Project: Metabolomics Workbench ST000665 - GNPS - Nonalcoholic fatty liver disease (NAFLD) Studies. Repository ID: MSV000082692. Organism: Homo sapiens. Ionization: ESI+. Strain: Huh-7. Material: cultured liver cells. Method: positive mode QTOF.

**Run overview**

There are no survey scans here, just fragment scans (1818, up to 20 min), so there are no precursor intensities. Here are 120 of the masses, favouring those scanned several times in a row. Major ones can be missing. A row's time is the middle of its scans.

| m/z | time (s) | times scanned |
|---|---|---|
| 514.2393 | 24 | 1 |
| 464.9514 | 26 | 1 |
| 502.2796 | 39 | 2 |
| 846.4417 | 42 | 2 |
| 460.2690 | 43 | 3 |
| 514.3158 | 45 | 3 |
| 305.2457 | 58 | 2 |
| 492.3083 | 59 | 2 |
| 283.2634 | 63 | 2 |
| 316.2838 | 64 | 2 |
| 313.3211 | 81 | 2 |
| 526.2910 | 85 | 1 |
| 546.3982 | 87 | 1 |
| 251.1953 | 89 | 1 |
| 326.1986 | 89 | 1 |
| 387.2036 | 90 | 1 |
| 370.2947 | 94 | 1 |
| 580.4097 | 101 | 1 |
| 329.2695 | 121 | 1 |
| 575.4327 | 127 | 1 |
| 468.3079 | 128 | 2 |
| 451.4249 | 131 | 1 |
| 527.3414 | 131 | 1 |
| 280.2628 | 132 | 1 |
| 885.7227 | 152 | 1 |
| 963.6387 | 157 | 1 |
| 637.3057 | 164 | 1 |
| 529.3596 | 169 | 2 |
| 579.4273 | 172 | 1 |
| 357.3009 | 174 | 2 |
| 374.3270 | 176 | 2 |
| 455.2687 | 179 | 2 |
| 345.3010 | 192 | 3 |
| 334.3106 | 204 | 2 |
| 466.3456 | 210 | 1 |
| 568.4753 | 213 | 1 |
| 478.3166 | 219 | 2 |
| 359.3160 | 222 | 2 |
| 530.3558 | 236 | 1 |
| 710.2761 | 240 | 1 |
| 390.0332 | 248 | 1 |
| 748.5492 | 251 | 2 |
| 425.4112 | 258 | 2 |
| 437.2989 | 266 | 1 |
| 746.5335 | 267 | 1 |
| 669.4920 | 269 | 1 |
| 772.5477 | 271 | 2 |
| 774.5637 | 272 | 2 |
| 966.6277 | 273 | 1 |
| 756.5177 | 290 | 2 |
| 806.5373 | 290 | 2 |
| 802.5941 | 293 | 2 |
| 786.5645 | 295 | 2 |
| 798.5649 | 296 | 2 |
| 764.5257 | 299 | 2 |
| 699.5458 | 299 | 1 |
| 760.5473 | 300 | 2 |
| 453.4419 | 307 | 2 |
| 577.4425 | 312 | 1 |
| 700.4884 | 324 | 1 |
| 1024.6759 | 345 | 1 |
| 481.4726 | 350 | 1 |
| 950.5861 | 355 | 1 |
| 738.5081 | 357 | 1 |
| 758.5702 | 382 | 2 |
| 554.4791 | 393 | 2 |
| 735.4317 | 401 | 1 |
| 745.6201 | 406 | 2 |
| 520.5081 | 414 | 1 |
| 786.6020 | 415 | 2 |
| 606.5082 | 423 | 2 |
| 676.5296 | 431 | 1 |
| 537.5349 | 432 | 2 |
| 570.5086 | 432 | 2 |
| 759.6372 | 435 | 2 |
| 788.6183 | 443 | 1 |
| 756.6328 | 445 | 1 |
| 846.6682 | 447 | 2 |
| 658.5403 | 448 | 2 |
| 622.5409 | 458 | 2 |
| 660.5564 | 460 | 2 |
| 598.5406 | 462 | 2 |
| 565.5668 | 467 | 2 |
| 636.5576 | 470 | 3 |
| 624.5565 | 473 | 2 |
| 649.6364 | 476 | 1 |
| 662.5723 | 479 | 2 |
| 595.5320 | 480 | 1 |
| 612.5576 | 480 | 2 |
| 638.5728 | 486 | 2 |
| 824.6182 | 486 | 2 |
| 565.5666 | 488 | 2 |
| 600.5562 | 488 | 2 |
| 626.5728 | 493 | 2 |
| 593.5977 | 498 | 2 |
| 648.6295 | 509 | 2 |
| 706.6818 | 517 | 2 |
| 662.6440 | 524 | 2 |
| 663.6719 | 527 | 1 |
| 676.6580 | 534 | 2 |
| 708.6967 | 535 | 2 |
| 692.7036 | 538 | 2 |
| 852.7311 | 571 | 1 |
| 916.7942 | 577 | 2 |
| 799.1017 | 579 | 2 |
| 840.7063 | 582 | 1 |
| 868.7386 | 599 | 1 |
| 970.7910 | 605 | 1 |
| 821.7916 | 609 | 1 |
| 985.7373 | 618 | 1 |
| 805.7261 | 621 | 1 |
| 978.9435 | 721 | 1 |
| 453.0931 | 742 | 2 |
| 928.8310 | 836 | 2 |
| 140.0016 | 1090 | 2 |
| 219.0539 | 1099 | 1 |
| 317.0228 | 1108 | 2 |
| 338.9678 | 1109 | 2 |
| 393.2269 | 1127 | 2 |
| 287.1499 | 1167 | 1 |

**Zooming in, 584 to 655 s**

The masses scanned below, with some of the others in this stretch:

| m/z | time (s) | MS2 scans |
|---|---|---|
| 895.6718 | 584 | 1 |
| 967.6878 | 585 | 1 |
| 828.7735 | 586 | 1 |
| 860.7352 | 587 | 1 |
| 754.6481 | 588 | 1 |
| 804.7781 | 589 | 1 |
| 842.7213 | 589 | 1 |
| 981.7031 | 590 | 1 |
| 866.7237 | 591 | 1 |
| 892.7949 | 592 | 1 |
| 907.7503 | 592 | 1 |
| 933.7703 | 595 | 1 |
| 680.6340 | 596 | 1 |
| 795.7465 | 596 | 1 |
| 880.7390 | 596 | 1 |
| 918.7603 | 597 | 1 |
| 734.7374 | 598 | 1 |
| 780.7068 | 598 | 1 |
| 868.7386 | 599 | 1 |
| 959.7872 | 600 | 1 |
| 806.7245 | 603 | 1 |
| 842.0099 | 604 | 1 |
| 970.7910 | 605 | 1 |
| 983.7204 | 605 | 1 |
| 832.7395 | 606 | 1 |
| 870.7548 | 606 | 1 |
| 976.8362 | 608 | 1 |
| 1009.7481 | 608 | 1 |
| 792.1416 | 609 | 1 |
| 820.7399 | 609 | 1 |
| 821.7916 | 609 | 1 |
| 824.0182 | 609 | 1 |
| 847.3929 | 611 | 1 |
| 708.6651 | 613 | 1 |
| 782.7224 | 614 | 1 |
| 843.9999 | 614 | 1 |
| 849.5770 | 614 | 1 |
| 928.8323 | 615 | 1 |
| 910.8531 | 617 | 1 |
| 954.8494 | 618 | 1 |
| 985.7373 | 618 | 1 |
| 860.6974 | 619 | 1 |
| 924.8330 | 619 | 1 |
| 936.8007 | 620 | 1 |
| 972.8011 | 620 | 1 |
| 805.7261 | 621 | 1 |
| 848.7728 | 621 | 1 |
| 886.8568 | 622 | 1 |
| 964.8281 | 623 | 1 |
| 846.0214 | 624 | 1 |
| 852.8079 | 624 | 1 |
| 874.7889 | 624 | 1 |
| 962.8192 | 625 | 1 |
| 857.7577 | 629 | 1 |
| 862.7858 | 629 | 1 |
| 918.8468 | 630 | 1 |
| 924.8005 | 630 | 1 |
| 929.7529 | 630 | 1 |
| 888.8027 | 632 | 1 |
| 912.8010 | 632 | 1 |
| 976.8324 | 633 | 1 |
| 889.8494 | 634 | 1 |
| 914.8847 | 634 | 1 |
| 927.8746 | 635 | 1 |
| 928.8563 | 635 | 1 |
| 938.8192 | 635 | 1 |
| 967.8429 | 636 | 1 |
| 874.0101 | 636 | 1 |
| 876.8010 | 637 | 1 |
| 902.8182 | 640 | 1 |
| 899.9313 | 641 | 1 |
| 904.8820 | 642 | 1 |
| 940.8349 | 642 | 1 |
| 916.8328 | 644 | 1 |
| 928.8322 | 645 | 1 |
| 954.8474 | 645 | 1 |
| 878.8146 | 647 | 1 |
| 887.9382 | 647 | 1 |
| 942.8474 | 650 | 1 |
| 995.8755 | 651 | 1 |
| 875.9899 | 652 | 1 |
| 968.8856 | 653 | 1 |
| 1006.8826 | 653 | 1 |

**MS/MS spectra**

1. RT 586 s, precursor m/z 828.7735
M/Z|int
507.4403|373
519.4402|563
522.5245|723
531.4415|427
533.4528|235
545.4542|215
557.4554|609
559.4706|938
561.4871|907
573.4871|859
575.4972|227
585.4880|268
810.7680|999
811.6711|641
Ion C54H102NO4+, likely [M+H]+ of C54H101NO4; structure open. Estimated probability 0.74.
Annotated peaks: m/z 810.7680 C54H100NO3+; m/z 573.4871 C37H65O4+; m/z 561.4871 C36H65O4+; m/z 559.4706 C36H63O4+; m/z 531.4415 C34H59O4+; m/z 522.5245 C34H68NO2+; m/z 519.4402 C33H59O4+; m/z 507.4403 C32H59O4+
Chance of each structure for C54H101NO4 [M+H]+: CCCCCCCCC=CCCCCCCCC(=O)NC(COC(=O)CCCCCCCC=CCCCCCCCC)C(O)C=CCCCCCCCCCCCCC (0.10); none of these (0.90)

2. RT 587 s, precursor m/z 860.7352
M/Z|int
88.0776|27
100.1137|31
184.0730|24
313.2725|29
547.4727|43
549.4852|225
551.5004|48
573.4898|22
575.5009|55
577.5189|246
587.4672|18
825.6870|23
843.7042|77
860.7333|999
Ion C53H98NO7+, likely [M+NH4]+ of C53H94O7; structure open.

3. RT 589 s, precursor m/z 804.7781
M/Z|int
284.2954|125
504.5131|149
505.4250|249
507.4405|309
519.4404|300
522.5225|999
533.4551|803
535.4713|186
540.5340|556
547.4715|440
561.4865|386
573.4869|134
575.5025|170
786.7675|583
Tentative composition C52H102NO4+. Estimated probability 0.53.
Annotated peaks: m/z 786.7675 C52H100NO3+; m/z 540.5340 C34H70NO3+; m/z 535.4713 C34H63O4+; m/z 522.5225 C34H68NO2+; m/z 507.4405 C32H59O4+; m/z 504.5131 C34H66NO+; m/z 284.2954 C18H38NO+
Chance of each structure for C52H101NO4 [M+H]+: CCCCCCCCC=CCCCCCCCC(=O)OCC(NC(=O)CCCCCCCCCCCCCCC)C(O)CCCCCCCCCCCCCCC (in silico) (0.14); none of these (0.86)

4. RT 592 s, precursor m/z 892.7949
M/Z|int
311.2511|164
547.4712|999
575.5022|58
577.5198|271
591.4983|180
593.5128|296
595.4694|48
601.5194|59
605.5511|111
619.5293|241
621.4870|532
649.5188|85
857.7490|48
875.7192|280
Tentative composition C55H106NO7+.
Annotated peaks: m/z 619.5293 C39H71O5+; m/z 605.5511 C39H73O4+; m/z 593.5128 C37H69O5+; m/z 591.4983 C37H67O5+; m/z 577.5198 C37H69O4+; m/z 575.5022 C37H67O4+; m/z 547.4712 C35H63O4+

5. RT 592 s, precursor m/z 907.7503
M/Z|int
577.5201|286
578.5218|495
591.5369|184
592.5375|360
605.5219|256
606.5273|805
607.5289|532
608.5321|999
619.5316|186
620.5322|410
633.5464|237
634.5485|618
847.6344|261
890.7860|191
Tentative composition C57H99N2O6+. This ion alone may not settle the call. Estimated probability 0.56.
Annotated peaks: m/z 634.5485 C42H70N2O2+•; m/z 633.5464 C40H73O5+; m/z 620.5322 C41H68N2O2+•; m/z 619.5316 C39H71O5+; m/z 608.5321 C40H68N2O2+•; m/z 607.5289 C38H71O5+; m/z 606.5273 C41H68NO2+; m/z 605.5219 C41H67NO2+•; m/z 592.5375 C40H68N2O+•; m/z 591.5369 C38H71O4+; m/z 578.5218 C39H66N2O+•

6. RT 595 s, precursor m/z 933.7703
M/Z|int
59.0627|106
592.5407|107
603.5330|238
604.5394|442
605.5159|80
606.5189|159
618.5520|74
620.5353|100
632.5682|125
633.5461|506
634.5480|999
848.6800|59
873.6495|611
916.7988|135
Tentative composition C59H101N2O6+. This ion alone may not settle the call. Estimated probability 0.54.
Annotated peaks: m/z 848.6800 C54H90NO6+; m/z 634.5480 C42H70N2O2+•; m/z 633.5461 C40H73O5+; m/z 620.5353 C39H72O5+•; m/z 605.5159 C38H69O5+

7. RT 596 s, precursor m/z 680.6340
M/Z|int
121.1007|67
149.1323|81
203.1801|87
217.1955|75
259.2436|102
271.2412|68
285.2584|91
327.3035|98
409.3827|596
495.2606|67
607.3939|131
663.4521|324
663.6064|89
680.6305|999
Neutral losses: NH3 to 663.6064. Fragments with one fitting formula: 149.1323 C11H17+. Formula: undetermined. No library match.

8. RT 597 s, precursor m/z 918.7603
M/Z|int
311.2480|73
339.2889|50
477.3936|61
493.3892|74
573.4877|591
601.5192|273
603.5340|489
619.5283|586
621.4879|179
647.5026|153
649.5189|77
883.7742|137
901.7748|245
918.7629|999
Tentative composition C59H100NO6+.
Annotated peaks: m/z 918.7629 C59H100NO6+ (precursor); m/z 649.5189 C43H69O4+; m/z 647.5026 C43H67O4+; m/z 621.4879 C41H65O4+; m/z 619.5283 C39H71O5+; m/z 603.5340 C39H71O4+; m/z 601.5192 C39H69O4+; m/z 573.4877 C37H65O4+; m/z 493.3892 C30H53O5+; m/z 477.3936 C30H53O4+; m/z 339.2889 C21H39O3+

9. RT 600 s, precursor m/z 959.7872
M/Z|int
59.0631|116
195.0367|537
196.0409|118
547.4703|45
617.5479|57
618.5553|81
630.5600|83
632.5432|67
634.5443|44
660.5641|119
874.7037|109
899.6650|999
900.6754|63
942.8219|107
Tentative composition C61H103N2O6+. This ion alone may not settle the call.

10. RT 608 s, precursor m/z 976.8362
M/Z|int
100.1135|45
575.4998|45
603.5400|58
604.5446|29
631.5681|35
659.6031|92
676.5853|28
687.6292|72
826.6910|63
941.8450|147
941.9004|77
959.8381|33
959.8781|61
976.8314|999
Tentative composition C63H110NO6+. Estimated probability 0.79.
Annotated peaks: m/z 976.8314 C63H110NO6+ (precursor); m/z 959.8381 C63H109NO5+•; m/z 826.6910 C52H92NO6+; m/z 687.6292 C45H83O4+; m/z 676.5853 C42H78NO5+; m/z 631.5681 C41H75O4+

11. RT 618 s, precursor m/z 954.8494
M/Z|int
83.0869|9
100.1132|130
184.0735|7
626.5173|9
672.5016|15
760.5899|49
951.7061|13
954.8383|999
Fragments with one fitting formula: 100.1132 C6H14N+, 83.0869 C6H11+. Formula: undetermined. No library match.

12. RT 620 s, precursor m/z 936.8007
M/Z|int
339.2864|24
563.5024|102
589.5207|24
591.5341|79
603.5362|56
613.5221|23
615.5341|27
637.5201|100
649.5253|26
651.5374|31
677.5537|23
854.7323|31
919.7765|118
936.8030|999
triacylglycerol; TG 57:7; C60H102O6; [M+NH4]+.
Annotated peaks: m/z 936.8030 C60H106NO6+ (precursor); m/z 919.7765 C60H103O6+; m/z 677.5537 C45H73O4+; m/z 651.5374 C43H71O4+; m/z 649.5253 C43H69O4+; m/z 637.5201 C42H69O4+; m/z 615.5341 C40H71O4+; m/z 613.5221 C40H69O4+; m/z 603.5362 C39H71O4+; m/z 591.5341 C38H71O4+; m/z 589.5207 C38H69O4+; m/z 563.5024 C36H67O4+

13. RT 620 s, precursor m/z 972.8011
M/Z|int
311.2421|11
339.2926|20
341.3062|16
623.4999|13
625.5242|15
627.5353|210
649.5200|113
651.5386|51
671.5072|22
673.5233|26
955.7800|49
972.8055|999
Level 3: TG 60:10 | C63H102O6 | [M+NH4]+.
Annotated peaks: m/z 972.8055 C63H106NO6+ (precursor); m/z 955.7800 C63H103O6+; m/z 673.5233 C45H69O4+; m/z 671.5072 C45H67O4+; m/z 651.5386 C43H71O4+; m/z 649.5200 C43H69O4+; m/z 627.5353 C41H71O4+; m/z 341.3062 C21H41O3+

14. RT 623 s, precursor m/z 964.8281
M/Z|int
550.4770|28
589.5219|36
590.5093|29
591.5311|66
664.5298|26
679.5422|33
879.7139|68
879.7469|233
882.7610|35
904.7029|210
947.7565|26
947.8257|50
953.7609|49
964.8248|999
Tentative composition C62H108NO6+. What was isolated is the M+2 isotope of that ion.

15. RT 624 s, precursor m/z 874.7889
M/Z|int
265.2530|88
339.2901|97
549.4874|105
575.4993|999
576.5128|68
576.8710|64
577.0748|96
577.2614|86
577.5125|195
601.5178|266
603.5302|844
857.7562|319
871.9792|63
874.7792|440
Tentative composition C55H104NO6+. This ion alone may not settle the call.

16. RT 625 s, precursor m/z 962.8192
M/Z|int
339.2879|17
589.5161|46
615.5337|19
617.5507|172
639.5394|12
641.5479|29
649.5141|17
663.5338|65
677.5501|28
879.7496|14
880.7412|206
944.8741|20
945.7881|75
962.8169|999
Ion formula C62H108NO6+; adduct and structure open. Estimated probability 0.96. Likely class: Glycerolipids.
Annotated peaks: m/z 962.8169 C62H108NO6+ (precursor); m/z 945.7881 C62H105O6+; m/z 880.7412 C56H98NO6+; m/z 879.7496 C57H99O6+; m/z 677.5501 C45H73O4+; m/z 663.5338 C44H71O4+; m/z 641.5479 C42H73O4+; m/z 639.5394 C42H71O4+; m/z 617.5507 C40H73O4+; m/z 615.5337 C40H71O4+

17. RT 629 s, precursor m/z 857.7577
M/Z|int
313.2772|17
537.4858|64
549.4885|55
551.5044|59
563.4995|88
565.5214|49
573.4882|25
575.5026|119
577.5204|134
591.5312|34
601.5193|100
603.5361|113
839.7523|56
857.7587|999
Tentative composition C55H101O6+.
Annotated peaks: m/z 857.7587 C55H101O6+ (precursor); m/z 839.7523 C55H99O5+; m/z 603.5361 C39H71O4+; m/z 601.5193 C39H69O4+; m/z 577.5204 C37H69O4+; m/z 575.5026 C37H67O4+; m/z 573.4882 C37H65O4+; m/z 565.5214 C36H69O4+; m/z 551.5044 C35H67O4+; m/z 549.4885 C35H65O4+; m/z 537.4858 C34H65O4+

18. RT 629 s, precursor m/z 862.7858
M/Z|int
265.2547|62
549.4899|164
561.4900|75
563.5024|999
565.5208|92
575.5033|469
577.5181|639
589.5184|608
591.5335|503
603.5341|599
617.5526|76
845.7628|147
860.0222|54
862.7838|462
triacylglycerol; TG 51:2; C54H100O6; [M+NH4]+.
Annotated peaks: m/z 862.7838 C54H104NO6+ (precursor); m/z 845.7628 C54H101O6+; m/z 617.5526 C40H73O4+; m/z 603.5341 C39H71O4+; m/z 591.5335 C38H71O4+; m/z 589.5184 C38H69O4+; m/z 577.5181 C37H69O4+; m/z 575.5033 C37H67O4+; m/z 565.5208 C36H69O4+; m/z 563.5024 C36H67O4+; m/z 561.4900 C36H65O4+; m/z 549.4899 C35H65O4+; m/z 265.2547 C18H33O+

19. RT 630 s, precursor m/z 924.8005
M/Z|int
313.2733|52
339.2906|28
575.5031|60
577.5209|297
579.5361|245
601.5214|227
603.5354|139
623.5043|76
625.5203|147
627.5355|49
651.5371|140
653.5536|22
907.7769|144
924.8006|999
[M+NH4]+ of TG 56:6, C59H102O6 (rule-based lipid annotation).
Annotated peaks: m/z 924.8006 C59H106NO6+ (precursor); m/z 907.7769 C59H103O6+; m/z 653.5536 C43H73O4+; m/z 651.5371 C43H71O4+; m/z 627.5355 C41H71O4+; m/z 625.5203 C41H69O4+; m/z 623.5043 C41H67O4+; m/z 603.5354 C39H71O4+; m/z 601.5214 C39H69O4+; m/z 579.5361 C37H71O4+; m/z 577.5209 C37H69O4+; m/z 575.5031 C37H67O4+; m/z 339.2906 C21H39O3+; m/z 313.2733 C19H37O3+

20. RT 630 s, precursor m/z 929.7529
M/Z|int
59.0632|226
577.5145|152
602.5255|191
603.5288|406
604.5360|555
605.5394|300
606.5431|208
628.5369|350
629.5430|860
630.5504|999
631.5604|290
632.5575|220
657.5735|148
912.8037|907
Appears at about the same time as scan 19, and together they fit one molecule, C59H102O6, as [M+NH4]+ there and [M+Na]+ here. The ion is then C59H102NaO6+.

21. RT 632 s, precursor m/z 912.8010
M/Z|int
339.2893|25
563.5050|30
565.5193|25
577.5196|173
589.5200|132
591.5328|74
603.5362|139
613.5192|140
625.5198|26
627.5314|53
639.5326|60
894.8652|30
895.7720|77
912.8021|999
Level 3: TG 55:5 | C58H102O6 | [M+NH4]+. Sum composition; the individual chains are not resolved.
Annotated peaks: m/z 912.8021 C58H106NO6+ (precursor); m/z 895.7720 C58H103O6+; m/z 639.5326 C42H71O4+; m/z 625.5198 C41H69O4+; m/z 613.5192 C40H69O4+; m/z 603.5362 C39H71O4+; m/z 591.5328 C38H71O4+; m/z 589.5200 C38H69O4+; m/z 577.5196 C37H69O4+; m/z 565.5193 C36H69O4+; m/z 563.5050 C36H67O4+; m/z 339.2893 C21H39O3+

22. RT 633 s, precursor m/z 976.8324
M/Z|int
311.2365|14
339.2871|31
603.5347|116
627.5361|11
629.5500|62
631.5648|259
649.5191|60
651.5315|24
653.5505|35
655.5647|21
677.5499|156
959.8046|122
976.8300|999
[M+NH4]+ of TG 60:8, C63H106O6 (rule-based lipid annotation). Sum composition; the individual chains are not resolved.
Annotated peaks: m/z 976.8300 C63H110NO6+ (precursor); m/z 959.8046 C63H107O6+; m/z 677.5499 C45H73O4+; m/z 655.5647 C43H75O4+; m/z 653.5505 C43H73O4+; m/z 649.5191 C43H69O4+; m/z 631.5648 C41H75O4+; m/z 629.5500 C41H73O4+; m/z 627.5361 C41H71O4+; m/z 603.5347 C39H71O4+; m/z 311.2365 C22H31O+

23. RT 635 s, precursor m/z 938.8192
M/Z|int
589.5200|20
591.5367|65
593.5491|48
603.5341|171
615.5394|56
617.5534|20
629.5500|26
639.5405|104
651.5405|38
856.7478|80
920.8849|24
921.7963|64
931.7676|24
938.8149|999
[M+NH4]+ of TG 57:6, C60H104O6 (rule-based lipid annotation).
Annotated peaks: m/z 938.8149 C60H108NO6+ (precursor); m/z 921.7963 C60H105O6+; m/z 651.5405 C43H71O4+; m/z 639.5405 C42H71O4+; m/z 629.5500 C41H73O4+; m/z 617.5534 C40H73O4+; m/z 615.5394 C40H71O4+; m/z 603.5341 C39H71O4+; m/z 593.5491 C38H73O4+; m/z 591.5367 C38H71O4+; m/z 589.5200 C38H69O4+

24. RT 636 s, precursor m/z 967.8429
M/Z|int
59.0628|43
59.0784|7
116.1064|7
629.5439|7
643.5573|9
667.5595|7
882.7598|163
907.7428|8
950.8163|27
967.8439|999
Tentative composition C61H111N2O6+. This ion alone may not settle the call. Estimated probability 0.89.
Annotated peaks: m/z 967.8439 C61H111N2O6+ (precursor); m/z 950.8163 C61H108NO6+; m/z 882.7598 C56H100NO6+; m/z 667.5595 C39H75N2O6+; m/z 629.5439 C36H73N2O6+; m/z 116.1064 C6H14NO+

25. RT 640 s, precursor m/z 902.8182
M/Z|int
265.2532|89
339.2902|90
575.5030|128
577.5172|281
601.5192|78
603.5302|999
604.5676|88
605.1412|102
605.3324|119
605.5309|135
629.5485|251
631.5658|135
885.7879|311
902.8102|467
Level 3: TG 54:3 | C57H104O6 | [M+NH4]+.
Annotated peaks: m/z 902.8102 C57H108NO6+ (precursor); m/z 885.7879 C57H105O6+; m/z 631.5658 C41H75O4+; m/z 629.5485 C41H73O4+; m/z 604.5676 C39H74NO3+; m/z 601.5192 C39H69O4+; m/z 577.5172 C37H69O4+; m/z 575.5030 C37H67O4+; m/z 339.2902 C21H39O3+; m/z 265.2532 C18H33O+

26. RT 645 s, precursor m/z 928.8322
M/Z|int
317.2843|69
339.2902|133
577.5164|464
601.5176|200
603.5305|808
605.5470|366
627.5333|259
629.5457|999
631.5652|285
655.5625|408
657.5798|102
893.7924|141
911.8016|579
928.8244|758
Precursor ion composition C59H110NO6+; no structure assigned.
Annotated peaks: m/z 893.7924 C59H105O5+; m/z 657.5798 C43H77O4+; m/z 631.5652 C41H75O4+; m/z 627.5333 C41H71O4+; m/z 601.5176 C39H69O4+; m/z 339.2902 C21H39O3+; m/z 317.2843 C22H37O+

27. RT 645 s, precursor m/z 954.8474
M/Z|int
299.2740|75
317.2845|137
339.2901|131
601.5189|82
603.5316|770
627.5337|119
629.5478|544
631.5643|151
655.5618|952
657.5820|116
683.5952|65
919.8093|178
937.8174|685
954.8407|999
Level 4: C61H112NO6+.
Annotated peaks: m/z 954.8407 C61H112NO6+ (precursor); m/z 919.8093 C61H107O5+; m/z 683.5952 C45H79O4+; m/z 657.5820 C43H77O4+; m/z 631.5643 C41H75O4+; m/z 627.5337 C41H71O4+; m/z 601.5189 C39H69O4+; m/z 339.2901 C21H39O3+; m/z 317.2845 C22H37O+; m/z 299.2740 C22H35+

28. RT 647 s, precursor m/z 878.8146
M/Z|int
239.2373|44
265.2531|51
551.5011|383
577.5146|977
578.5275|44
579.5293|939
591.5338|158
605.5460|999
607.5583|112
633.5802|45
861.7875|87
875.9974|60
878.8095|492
Tentative composition C55H108NO6+. A better scan would help confirm this.

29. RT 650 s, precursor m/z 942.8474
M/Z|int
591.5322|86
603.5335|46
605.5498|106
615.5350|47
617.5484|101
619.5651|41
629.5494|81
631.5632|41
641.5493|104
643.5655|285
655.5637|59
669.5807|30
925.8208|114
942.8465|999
Lipid: TG 57:4 (C60H108O6, [M+NH4]+).
Annotated peaks: m/z 942.8465 C60H112NO6+ (precursor); m/z 925.8208 C60H109O6+; m/z 669.5807 C44H77O4+; m/z 655.5637 C43H75O4+; m/z 643.5655 C42H75O4+; m/z 641.5493 C42H73O4+; m/z 629.5494 C41H73O4+; m/z 619.5651 C40H75O4+; m/z 617.5484 C40H73O4+; m/z 615.5350 C40H71O4+; m/z 605.5498 C39H73O4+; m/z 603.5335 C39H71O4+

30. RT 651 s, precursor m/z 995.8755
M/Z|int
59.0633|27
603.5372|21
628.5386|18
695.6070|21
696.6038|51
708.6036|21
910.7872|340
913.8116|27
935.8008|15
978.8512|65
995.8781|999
Tentative composition C63H115N2O6+. This ion alone may not settle the call. Estimated probability 0.59.
Annotated peaks: m/z 995.8781 C63H115N2O6+ (precursor); m/z 978.8512 C63H112NO6+; m/z 913.8116 C61H105N2O3+; m/z 910.7872 C58H104NO6+; m/z 603.5372 C39H71O4+

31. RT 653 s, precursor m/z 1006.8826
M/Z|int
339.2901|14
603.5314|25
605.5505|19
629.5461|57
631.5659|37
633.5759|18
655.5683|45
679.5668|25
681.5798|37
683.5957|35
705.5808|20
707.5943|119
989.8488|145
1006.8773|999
Ion formula C65H116NO6+; adduct and structure open.

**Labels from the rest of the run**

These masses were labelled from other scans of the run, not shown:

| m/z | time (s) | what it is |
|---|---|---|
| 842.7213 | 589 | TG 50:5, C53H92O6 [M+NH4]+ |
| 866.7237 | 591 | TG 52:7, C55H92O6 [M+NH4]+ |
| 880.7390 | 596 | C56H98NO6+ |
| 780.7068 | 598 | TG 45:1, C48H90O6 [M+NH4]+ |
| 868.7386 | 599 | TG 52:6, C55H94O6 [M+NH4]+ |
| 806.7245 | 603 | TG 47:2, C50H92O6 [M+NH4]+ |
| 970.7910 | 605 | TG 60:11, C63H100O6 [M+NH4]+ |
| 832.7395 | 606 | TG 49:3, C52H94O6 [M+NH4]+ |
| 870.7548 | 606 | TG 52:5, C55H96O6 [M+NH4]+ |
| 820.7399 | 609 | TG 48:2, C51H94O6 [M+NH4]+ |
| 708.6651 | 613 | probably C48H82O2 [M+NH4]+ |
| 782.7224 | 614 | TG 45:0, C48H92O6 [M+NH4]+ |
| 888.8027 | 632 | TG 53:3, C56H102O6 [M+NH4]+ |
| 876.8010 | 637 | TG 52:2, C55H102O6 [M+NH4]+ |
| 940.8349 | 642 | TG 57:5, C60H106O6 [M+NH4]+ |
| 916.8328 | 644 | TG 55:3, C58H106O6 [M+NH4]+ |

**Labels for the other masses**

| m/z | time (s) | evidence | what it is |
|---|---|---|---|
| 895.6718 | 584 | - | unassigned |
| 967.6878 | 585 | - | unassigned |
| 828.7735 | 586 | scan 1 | probably C54H101NO4 [M+H]+ |
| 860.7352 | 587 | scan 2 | probably C53H94O7 [M+NH4]+ |
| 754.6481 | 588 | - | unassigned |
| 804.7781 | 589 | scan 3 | tentatively C52H102NO4+ |
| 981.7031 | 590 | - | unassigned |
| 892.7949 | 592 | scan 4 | tentatively C55H106NO7+ |
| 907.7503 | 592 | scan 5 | tentatively C57H99N2O6+ |
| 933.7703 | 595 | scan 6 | tentatively C59H101N2O6+ |
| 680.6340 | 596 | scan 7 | unassigned |
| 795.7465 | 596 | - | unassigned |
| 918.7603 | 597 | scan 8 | tentatively C59H100NO6+ |
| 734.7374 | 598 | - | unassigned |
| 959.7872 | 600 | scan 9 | tentatively C61H103N2O6+ |
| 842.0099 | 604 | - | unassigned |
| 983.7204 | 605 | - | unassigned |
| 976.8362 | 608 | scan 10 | tentatively C63H110NO6+ |
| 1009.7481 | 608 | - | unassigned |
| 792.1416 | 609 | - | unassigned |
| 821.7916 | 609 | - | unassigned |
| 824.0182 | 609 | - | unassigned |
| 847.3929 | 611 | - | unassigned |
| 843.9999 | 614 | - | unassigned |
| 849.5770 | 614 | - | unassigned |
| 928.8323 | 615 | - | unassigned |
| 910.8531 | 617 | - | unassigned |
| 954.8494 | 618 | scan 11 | unassigned |
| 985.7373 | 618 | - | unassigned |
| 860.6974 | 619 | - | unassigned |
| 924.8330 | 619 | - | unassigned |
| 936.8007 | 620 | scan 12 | TG 57:7, C60H102O6 [M+NH4]+ |
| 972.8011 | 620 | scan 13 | TG 60:10, C63H102O6 [M+NH4]+ |
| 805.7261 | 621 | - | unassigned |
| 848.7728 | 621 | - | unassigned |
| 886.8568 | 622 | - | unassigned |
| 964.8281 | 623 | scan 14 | perhaps an isotope peak of C62H108NO6+ |
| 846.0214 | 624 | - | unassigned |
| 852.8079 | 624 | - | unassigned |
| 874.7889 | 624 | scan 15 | tentatively C55H104NO6+ |
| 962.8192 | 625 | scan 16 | C62H108NO6+ |
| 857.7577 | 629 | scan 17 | tentatively C55H101O6+ |
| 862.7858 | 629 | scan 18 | TG 51:2, C54H100O6 [M+NH4]+ |
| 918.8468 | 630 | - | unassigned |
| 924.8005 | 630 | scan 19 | TG 56:6, C59H102O6 [M+NH4]+ |
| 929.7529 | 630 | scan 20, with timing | probably [M+Na]+ of the molecule that gives 924.8005 (TG 56:6) |
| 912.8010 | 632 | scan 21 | TG 55:5, C58H102O6 [M+NH4]+ |
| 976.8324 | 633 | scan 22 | TG 60:8, C63H106O6 [M+NH4]+ |
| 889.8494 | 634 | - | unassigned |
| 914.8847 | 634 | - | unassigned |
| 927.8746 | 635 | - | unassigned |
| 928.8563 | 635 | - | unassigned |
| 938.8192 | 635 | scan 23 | TG 57:6, C60H104O6 [M+NH4]+ |
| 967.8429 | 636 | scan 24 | tentatively C61H111N2O6+ |
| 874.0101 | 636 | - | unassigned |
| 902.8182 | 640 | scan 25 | TG 54:3, C57H104O6 [M+NH4]+ |
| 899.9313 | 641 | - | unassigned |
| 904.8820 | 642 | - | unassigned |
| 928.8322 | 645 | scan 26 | C59H110NO6+ |
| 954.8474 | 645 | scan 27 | C61H112NO6+ |
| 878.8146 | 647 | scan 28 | tentatively C55H108NO6+ |
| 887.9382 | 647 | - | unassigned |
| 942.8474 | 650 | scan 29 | TG 57:4, C60H108O6 [M+NH4]+ |
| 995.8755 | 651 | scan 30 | tentatively C63H115N2O6+ |
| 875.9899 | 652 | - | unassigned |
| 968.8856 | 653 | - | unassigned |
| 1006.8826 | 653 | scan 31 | probably C65H116NO6+ |

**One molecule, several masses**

- At 630 s, 2 masses probably come from one molecule, TG 56:6 (C59H102O6): 924.8005 [M+NH4]+ and 929.7529 [M+Na]+.